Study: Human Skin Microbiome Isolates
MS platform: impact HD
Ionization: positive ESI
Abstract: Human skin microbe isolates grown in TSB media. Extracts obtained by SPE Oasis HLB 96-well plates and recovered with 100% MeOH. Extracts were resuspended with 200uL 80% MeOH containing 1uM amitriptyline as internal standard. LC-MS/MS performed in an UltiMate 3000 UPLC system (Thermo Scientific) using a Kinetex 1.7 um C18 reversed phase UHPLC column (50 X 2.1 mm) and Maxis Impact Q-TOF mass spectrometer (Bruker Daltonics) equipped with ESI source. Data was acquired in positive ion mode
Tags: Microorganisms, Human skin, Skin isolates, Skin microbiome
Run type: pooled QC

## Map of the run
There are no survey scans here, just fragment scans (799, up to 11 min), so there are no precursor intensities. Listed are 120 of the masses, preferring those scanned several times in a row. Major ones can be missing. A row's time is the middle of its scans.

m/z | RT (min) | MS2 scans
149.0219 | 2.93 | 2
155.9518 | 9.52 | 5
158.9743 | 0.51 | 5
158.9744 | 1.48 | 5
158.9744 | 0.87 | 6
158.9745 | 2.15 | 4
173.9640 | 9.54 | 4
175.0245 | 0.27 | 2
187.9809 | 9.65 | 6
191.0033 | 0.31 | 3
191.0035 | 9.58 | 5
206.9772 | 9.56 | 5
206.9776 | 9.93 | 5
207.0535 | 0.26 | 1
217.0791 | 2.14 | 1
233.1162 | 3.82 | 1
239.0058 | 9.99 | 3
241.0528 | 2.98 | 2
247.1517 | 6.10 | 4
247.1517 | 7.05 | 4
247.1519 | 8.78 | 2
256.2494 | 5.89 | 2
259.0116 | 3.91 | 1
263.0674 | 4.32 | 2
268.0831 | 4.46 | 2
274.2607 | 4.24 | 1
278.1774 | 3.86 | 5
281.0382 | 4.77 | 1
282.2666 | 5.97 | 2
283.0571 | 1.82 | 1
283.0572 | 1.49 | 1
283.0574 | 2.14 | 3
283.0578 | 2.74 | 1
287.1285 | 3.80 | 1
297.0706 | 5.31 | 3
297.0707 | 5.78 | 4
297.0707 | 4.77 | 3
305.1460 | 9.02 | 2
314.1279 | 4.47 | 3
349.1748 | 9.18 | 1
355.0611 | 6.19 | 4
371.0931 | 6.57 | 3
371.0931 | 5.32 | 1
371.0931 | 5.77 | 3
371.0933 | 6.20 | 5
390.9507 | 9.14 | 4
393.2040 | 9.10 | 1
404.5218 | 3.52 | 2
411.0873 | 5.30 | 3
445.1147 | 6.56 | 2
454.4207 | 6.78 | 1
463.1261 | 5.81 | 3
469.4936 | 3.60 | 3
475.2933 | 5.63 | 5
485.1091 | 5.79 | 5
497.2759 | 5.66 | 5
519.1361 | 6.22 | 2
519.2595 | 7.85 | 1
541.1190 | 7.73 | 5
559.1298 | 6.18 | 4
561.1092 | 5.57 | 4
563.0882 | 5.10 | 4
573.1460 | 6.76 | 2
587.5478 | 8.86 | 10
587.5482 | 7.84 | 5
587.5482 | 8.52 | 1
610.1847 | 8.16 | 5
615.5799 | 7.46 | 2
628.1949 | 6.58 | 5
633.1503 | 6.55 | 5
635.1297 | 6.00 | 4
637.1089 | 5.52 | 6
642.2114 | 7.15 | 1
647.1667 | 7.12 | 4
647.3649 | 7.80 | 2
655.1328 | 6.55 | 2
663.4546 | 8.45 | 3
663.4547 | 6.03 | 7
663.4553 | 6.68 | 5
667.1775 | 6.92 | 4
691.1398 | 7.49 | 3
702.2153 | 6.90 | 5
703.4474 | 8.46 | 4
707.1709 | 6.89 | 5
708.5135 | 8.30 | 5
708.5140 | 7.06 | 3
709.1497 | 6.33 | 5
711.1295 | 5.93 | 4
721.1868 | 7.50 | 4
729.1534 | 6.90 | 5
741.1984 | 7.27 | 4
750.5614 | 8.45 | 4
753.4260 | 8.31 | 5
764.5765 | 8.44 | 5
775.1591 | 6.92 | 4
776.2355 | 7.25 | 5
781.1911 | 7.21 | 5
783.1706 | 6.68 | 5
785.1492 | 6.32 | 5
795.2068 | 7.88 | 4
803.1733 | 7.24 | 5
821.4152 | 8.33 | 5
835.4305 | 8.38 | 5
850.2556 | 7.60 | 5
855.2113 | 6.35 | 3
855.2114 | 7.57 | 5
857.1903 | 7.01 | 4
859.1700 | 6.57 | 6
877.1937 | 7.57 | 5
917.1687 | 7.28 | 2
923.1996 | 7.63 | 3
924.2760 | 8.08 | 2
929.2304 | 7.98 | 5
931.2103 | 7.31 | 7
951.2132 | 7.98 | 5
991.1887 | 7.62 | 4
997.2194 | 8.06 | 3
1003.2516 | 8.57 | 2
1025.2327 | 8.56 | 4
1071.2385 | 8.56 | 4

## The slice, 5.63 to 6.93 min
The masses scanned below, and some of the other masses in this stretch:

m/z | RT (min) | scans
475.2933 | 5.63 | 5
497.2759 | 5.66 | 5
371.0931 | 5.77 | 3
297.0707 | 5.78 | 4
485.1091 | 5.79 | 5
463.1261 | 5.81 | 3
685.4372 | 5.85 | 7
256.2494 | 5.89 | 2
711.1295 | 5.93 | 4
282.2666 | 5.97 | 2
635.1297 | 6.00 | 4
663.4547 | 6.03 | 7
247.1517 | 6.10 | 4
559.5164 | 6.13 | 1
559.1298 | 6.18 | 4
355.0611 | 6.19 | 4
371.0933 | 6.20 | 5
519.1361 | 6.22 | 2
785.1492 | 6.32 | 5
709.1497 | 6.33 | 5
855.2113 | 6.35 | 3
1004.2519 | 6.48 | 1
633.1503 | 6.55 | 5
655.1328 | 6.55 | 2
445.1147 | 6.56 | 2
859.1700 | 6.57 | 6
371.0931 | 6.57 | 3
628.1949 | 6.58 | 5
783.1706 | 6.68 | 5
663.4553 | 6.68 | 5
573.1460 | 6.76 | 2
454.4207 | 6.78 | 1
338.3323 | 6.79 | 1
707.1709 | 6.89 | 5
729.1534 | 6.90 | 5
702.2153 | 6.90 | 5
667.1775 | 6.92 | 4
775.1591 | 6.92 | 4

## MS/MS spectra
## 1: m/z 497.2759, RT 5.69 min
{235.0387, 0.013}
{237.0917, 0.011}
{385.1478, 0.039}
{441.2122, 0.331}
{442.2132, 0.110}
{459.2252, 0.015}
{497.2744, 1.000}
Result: Best ion formula, uncertain: C26H34N8NaO+. This scan alone may not settle the call.
Peaks: 497.2744 = C26H34N8NaO+ precursor; 441.2122 = C22H26N8NaO+ (loss of C4H8)

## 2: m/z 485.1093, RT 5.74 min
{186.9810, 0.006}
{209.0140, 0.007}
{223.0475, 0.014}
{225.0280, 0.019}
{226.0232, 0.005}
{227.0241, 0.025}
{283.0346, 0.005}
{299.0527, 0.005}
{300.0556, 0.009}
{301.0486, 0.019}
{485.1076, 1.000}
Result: Reads as siloxane background ion. This scan alone may not settle the call.

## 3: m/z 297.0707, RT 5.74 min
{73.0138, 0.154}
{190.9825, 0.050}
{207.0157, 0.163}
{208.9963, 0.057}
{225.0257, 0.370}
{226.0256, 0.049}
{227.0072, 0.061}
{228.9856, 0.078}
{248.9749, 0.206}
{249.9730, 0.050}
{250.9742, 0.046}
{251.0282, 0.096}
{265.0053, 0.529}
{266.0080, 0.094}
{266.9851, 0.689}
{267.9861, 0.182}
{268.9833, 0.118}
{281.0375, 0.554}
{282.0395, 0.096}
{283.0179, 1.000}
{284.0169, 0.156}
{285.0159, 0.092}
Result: Reads as metal adduct ion.

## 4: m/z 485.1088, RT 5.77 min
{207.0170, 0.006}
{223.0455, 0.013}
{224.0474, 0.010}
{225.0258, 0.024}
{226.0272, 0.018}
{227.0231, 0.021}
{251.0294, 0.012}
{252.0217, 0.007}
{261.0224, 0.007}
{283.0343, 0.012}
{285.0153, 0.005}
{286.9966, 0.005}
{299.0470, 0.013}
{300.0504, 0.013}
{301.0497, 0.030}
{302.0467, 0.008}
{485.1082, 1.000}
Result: Reads as siloxane background ion. This scan alone may not settle the call.

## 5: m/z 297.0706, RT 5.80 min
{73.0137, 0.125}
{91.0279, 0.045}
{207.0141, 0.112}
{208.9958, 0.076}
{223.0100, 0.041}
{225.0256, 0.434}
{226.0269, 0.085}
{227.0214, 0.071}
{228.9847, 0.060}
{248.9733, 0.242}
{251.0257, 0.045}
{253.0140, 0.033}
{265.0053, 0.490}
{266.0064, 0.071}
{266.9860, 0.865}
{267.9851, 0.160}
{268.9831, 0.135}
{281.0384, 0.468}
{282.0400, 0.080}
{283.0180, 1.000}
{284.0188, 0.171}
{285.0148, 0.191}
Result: Reads as metal adduct ion.

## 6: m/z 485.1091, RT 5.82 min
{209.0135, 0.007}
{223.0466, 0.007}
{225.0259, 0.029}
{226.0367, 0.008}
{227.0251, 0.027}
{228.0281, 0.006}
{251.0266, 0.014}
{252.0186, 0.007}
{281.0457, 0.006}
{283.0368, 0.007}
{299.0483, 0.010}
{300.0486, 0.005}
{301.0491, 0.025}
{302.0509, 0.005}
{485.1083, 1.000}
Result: Reads as siloxane background ion. This scan alone may not settle the call.

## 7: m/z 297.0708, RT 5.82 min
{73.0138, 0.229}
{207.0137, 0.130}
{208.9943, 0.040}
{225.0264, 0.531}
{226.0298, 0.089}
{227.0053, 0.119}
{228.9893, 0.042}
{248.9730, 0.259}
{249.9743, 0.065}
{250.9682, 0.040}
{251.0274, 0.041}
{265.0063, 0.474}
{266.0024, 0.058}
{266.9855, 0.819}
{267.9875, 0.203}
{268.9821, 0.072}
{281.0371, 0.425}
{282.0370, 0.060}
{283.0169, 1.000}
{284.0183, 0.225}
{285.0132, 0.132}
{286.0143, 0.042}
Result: Reads as metal adduct ion.

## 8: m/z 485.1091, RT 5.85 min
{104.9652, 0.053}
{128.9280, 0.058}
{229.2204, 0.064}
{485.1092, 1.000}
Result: Reads as siloxane background ion. This scan alone may not settle the call.

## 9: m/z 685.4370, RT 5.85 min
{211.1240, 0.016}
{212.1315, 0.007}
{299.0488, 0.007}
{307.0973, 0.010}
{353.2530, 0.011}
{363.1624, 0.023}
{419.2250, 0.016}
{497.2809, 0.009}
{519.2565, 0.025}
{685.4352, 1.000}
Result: Best ion formula, uncertain: C42H63NaO4P+. This ion alone may not settle the call.

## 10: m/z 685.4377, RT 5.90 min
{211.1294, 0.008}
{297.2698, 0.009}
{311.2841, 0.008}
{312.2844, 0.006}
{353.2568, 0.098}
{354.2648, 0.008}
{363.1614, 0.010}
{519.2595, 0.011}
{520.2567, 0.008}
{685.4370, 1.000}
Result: [M+Na]+ of C42H63O4P, probably Tris(2,4-di-tert-butylphenyl)phosphate, CC(C)(C)c1ccc(OP(=O)(Oc2ccc(C(C)(C)C)cc2C(C)(C)C)Oc2ccc(C(C)(C)C)cc2C(C)(C)C)c(C(C)(C)C)c1. This ion alone may not settle the call.

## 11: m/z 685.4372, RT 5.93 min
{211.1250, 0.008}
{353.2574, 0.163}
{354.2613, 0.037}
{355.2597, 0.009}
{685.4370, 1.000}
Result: [M+Na]+ of C42H63O4P, probably Tris(2,4-di-tert-butylphenyl)phosphate, CC(C)(C)c1ccc(OP(=O)(Oc2ccc(C(C)(C)C)cc2C(C)(C)C)Oc2ccc(C(C)(C)C)cc2C(C)(C)C)c(C(C)(C)C)c1. This ion alone may not settle the call.

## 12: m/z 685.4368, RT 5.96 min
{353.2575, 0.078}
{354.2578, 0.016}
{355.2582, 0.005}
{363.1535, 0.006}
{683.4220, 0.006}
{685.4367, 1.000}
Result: [M+Na]+ of C42H63O4P, probably Tris(2,4-di-tert-butylphenyl)phosphate, CC(C)(C)c1ccc(OP(=O)(Oc2ccc(C(C)(C)C)cc2C(C)(C)C)Oc2ccc(C(C)(C)C)cc2C(C)(C)C)c(C(C)(C)C)c1. This ion alone may not settle the call.

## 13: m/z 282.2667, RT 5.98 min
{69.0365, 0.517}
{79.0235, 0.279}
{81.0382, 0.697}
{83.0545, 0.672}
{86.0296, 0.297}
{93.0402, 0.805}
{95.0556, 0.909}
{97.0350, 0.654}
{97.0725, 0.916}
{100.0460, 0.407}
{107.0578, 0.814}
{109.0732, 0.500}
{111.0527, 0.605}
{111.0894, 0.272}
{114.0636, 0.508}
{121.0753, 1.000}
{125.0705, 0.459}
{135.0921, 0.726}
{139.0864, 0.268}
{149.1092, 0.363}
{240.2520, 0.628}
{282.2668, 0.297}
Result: Not annotated.

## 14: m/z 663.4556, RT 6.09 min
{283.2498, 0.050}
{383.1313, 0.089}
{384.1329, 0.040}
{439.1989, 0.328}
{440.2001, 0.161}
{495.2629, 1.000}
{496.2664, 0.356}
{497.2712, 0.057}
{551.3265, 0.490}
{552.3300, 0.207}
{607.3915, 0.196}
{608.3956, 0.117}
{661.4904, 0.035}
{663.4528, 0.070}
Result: Best ion formula, uncertain: C42H64O4P+. The call may need more than this one scan.

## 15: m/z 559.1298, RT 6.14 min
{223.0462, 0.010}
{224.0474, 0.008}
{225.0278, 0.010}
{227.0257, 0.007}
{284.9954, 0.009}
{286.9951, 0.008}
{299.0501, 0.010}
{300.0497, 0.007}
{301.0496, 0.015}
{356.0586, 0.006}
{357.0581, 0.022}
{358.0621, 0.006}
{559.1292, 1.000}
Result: Best ion formula, uncertain: C26H25ClN6NaO3S+. This scan alone may not settle the call.
Candidates for C26H25ClN6O3S [M+Na]+, with the chance of each: N#CCCN(C1CCCC1)S(=O)(=O)c1ccc(Nc2ncc3c(n2)-c2ccc(Cl)cc2NC(=O)C3)cc1, p=8%; [C-]#[N+]CCN(C1CCCC1)S(=O)(=O)c1ccc(Nc2ncc3c(n2)-c2ccc(Cl)cc2NC(=O)C3)cc1, p=3%; not listed, p=89%
Peaks: 559.1292 = C26H25ClN6NaO3S+ precursor; 223.0462 = C6H9ClN6Na+

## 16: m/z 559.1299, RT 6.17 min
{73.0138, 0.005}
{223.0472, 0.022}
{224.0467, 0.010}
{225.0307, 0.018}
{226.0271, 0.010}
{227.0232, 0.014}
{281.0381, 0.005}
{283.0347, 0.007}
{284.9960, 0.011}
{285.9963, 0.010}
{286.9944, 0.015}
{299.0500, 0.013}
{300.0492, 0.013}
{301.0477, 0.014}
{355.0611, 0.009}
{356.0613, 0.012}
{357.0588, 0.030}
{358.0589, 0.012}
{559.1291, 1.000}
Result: Best ion formula, uncertain: C26H25ClN6NaO3S+. This scan alone may not settle the call.
Candidates for C26H25ClN6O3S [M+Na]+, with the chance of each: N#CCCN(C1CCCC1)S(=O)(=O)c1ccc(Nc2ncc3c(n2)-c2ccc(Cl)cc2NC(=O)C3)cc1, p=8%; [C-]#[N+]CCN(C1CCCC1)S(=O)(=O)c1ccc(Nc2ncc3c(n2)-c2ccc(Cl)cc2NC(=O)C3)cc1, p=3%; not listed, p=89%
Peaks: 559.1291 = C26H25ClN6NaO3S+ precursor; 357.0588 = C22H13O3S+; 286.9944 = C10H5ClN4NaO3+

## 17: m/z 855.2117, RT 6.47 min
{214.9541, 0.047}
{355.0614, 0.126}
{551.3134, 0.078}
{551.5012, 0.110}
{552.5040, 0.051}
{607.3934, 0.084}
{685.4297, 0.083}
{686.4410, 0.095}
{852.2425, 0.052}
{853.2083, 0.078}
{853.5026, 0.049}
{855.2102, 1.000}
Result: Best ion formula, uncertain: C42H40NaO18+.

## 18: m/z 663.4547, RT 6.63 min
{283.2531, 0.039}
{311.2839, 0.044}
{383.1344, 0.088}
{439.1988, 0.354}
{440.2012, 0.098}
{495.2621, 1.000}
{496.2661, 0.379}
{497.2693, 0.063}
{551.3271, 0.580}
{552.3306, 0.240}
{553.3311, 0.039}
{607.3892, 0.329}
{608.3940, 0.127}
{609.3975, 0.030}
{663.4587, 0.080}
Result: The ion is C42H64O4P+. This scan alone may not settle the call.

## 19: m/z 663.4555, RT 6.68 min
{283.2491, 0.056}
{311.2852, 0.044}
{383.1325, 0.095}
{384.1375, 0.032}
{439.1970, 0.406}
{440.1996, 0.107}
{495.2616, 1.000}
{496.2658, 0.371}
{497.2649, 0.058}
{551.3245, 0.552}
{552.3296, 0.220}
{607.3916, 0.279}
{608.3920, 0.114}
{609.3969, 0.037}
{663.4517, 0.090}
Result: Best ion formula, uncertain: C42H64O4P+. This ion alone may not settle the call.

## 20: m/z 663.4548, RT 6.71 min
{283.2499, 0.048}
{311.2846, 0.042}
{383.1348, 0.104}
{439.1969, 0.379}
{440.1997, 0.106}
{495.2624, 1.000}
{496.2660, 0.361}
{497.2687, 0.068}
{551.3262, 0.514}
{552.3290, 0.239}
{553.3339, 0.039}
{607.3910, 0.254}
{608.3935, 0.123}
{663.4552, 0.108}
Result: The ion is C42H64O4P+. This scan alone may not settle the call.

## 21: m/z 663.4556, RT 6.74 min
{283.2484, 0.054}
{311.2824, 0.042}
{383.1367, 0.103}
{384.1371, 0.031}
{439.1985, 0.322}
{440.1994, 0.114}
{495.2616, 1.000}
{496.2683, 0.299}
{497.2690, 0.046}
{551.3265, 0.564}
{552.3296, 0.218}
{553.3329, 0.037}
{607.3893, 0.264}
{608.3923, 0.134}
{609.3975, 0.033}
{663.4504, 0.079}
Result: The ion is C42H64O4P+. This scan alone may not settle the call.

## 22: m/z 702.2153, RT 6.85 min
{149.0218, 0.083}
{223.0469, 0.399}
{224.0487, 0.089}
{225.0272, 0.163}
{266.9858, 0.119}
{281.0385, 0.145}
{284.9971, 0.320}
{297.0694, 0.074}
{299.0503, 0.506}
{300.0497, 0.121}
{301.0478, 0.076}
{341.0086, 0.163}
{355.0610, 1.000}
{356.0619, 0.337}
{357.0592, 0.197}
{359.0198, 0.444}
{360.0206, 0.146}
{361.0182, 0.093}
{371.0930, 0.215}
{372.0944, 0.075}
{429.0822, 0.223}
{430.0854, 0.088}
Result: Candidate ion formulas, none certain: C32H36N3O15+, score 0.29.

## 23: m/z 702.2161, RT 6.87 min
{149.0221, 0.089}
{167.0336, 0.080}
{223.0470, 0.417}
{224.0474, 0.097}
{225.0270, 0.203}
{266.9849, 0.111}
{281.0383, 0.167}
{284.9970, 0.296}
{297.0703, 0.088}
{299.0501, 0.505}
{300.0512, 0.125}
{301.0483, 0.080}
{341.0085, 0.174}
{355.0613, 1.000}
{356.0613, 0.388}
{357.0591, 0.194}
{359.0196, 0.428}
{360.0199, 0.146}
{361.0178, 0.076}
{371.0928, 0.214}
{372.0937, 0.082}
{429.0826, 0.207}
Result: Candidate ion formulas, none certain: C32H36N3O15+, score 0.09.

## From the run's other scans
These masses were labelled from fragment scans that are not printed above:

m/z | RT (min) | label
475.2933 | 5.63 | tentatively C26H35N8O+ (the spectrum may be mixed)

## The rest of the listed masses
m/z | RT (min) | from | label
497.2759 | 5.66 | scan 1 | tentatively C26H34N8NaO+
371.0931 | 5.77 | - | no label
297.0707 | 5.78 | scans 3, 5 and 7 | probably a metal adduct ion
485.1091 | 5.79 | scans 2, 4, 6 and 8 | probably a siloxane background ion
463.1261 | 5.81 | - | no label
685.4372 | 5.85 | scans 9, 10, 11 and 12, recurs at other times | likely Tris(2,4-di-tert-butylphenyl)phosphate, C42H63O4P [M+Na]+, usually a lab contaminant (perhaps background, or a peak's tail)
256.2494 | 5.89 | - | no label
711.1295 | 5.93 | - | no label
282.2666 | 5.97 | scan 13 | no label
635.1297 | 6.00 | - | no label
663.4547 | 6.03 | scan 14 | tentatively C42H64O4P+
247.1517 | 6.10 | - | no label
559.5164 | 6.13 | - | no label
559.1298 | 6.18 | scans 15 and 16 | tentatively C26H25ClN6NaO3S+
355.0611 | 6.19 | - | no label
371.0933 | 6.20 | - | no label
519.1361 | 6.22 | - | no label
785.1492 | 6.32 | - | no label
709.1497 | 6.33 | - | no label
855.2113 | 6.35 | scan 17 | tentatively C42H40NaO18+
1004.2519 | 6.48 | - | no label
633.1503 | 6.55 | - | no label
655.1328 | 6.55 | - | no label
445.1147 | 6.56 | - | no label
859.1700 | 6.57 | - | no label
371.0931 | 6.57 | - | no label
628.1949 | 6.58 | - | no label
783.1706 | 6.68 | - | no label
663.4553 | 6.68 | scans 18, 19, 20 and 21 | probably C42H64O4P+
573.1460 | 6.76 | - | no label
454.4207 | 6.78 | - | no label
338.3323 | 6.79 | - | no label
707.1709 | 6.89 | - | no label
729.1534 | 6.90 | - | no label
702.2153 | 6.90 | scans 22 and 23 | no label
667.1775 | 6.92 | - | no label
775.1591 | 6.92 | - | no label